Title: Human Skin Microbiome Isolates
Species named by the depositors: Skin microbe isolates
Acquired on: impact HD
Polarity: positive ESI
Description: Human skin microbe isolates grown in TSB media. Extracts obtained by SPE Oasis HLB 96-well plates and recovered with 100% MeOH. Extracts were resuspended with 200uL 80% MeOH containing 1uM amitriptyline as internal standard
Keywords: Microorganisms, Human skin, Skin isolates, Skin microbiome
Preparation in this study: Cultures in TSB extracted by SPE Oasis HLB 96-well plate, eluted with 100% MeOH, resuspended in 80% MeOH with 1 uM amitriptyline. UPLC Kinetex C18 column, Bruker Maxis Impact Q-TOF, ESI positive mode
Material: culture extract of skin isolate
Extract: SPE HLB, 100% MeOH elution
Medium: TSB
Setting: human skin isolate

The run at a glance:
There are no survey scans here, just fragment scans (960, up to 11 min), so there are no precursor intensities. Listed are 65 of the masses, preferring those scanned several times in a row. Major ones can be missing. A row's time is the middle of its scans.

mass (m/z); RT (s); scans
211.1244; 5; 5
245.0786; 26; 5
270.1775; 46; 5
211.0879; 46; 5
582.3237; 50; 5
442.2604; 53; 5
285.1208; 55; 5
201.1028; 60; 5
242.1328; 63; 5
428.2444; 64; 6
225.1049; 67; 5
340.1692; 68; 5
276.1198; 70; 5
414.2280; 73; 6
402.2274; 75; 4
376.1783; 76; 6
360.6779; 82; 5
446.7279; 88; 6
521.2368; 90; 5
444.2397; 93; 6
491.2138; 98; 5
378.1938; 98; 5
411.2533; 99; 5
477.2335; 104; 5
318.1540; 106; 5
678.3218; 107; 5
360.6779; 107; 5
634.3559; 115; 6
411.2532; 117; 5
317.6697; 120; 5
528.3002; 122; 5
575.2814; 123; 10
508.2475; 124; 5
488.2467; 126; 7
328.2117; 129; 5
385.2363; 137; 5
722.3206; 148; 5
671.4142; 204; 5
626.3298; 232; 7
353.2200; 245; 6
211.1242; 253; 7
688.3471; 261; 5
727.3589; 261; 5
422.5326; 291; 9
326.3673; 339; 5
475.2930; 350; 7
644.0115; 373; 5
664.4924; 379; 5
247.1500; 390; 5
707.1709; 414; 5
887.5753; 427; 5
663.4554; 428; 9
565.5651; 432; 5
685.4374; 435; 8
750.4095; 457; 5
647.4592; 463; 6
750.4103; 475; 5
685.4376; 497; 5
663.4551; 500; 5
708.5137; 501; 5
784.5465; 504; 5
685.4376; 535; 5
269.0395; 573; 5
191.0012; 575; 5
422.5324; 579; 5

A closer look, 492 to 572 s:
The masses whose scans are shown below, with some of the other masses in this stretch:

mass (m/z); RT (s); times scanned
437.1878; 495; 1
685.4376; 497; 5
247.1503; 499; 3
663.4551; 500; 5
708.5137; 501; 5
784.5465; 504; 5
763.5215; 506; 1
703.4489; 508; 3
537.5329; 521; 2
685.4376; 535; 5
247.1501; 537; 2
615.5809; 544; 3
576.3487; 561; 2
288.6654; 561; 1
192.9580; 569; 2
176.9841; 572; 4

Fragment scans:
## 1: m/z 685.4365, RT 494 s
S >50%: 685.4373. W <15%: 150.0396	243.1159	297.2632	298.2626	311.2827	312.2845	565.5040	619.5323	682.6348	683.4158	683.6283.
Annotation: Ion formula C42H63NaO4P+; adduct and structure open. This ion alone may not settle the call.

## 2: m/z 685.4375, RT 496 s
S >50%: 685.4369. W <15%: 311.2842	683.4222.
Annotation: Tentatively Tris(2,4-di-tert-butylphenyl)phosphate, CC(C)(C)c1ccc(OP(=O)(Oc2ccc(C(C)(C)C)cc2C(C)(C)C)Oc2ccc(C(C)(C)C)cc2C(C)(C)C)c(C(C)(C)C)c1 (C42H63O4P, [M+Na]+). Estimated probability 0.61. Class: Organic phosphoric acids and derivatives. This ion alone may not settle the call.

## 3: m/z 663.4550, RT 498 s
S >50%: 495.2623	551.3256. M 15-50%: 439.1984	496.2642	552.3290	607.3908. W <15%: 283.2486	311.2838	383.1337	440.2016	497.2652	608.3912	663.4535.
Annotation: Comes out with scan 2, and the two masses fit one molecule, C42H63O4P, as [M+Na]+ there and [M+H]+ here. That would make the ion C42H64O4P+.

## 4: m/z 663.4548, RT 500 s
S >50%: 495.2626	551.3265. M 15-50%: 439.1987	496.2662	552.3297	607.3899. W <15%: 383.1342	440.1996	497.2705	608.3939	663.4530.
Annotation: Comes out with scan 2, and together they fit one molecule, C42H63O4P, as [M+Na]+ there and [M+H]+ here. So this ion is probably C42H64O4P+.

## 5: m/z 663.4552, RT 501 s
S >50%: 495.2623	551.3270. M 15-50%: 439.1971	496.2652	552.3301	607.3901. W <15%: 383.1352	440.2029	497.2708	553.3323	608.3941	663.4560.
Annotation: Appears at about the same time as scan 2, and the two masses fit one molecule, C42H63O4P, as [M+Na]+ there and [M+H]+ here. That would make the ion C42H64O4P+.

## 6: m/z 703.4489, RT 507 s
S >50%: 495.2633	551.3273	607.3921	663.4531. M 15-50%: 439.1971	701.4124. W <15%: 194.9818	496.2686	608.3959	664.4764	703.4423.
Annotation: Best ion formula, uncertain: C42H65NaO5P+. Estimated probability 0.87.
Assigned peaks: m/z 194.9818 C6H5NaO4P+; m/z 495.2633 C28H41NaO4P+; m/z 607.3921 C38H56O4P+ loss of C4H9NaO; m/z 703.4423 C42H65NaO5P+ precursor

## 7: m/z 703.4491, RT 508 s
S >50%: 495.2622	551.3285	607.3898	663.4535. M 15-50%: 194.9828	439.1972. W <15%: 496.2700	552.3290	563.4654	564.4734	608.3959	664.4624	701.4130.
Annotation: Best ion formula, uncertain: C42H65NaO5P+. Estimated probability 0.87.
Assigned peaks: m/z 495.2622 C28H41NaO4P+; m/z 551.3285 C34H48O4P+

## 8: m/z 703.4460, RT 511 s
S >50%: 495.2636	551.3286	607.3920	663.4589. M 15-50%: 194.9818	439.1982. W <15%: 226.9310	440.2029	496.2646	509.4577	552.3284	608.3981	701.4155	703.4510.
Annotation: Best ion formula, uncertain: C42H65NaO5P+. Estimated probability 0.87.
Assigned peaks: m/z 194.9818 C6H5NaO4P+; m/z 495.2636 C28H41NaO4P+; m/z 551.3286 C34H48O4P+; m/z 607.3920 C38H56O4P+ loss of C4H9NaO; m/z 703.4510 C42H65NaO5P+ precursor

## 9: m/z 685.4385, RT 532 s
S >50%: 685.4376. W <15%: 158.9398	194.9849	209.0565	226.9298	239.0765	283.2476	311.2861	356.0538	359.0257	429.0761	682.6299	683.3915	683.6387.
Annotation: Best ion formula, uncertain: C42H63NaO4P+. This ion alone may not settle the call.

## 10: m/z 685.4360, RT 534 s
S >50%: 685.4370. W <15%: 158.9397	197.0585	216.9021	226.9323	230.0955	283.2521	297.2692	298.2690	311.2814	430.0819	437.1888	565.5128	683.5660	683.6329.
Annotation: Ion formula C42H63NaO4P+; adduct and structure open. This ion alone may not settle the call.

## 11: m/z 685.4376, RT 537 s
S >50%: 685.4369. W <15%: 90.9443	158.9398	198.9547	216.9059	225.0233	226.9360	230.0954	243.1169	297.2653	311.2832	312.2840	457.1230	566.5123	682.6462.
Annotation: Best ion formula, uncertain: C42H63NaO4P+. This ion alone may not settle the call.

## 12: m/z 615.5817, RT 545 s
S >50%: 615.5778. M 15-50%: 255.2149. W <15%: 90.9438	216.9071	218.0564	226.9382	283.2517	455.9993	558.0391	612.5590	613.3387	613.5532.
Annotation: Reads as inorganic or metal-containing ion. A better scan would help confirm this. Estimated probability 0.78.

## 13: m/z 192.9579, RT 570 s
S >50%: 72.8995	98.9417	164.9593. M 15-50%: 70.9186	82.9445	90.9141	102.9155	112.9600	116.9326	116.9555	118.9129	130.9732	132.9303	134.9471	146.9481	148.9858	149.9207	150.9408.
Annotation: Reads as inorganic or metal-containing ion. Estimated probability 0.80.

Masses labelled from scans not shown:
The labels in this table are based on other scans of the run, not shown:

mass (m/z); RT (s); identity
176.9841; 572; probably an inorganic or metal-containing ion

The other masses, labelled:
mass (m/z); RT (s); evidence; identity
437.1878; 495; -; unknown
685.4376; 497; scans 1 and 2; tentatively Tris(2,4-di-tert-butylphenyl)phosphate, C42H63O4P [M+Na]+, usually a lab contaminant
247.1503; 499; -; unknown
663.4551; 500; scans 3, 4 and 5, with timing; probably [M+H]+ of the molecule that gives 685.4376 (tentatively Tris(2,4-di-tert-butylphenyl)phosphate), usually a lab contaminant
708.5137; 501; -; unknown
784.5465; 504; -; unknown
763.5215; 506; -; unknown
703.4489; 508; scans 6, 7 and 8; tentatively C42H65NaO5P+
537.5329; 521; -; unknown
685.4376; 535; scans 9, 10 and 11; tentatively C42H63NaO4P+
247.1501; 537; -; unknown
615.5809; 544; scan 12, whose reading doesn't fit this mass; unknown
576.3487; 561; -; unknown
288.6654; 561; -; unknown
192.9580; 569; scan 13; probably an inorganic or metal-containing ion

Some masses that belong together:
- At 497 s, 2 masses probably come from one molecule, tentatively Tris(2,4-di-tert-butylphenyl)phosphate (C42H63O4P), usually a lab contaminant: 685.4376 [M+Na]+ and 663.4551 [M+H]+.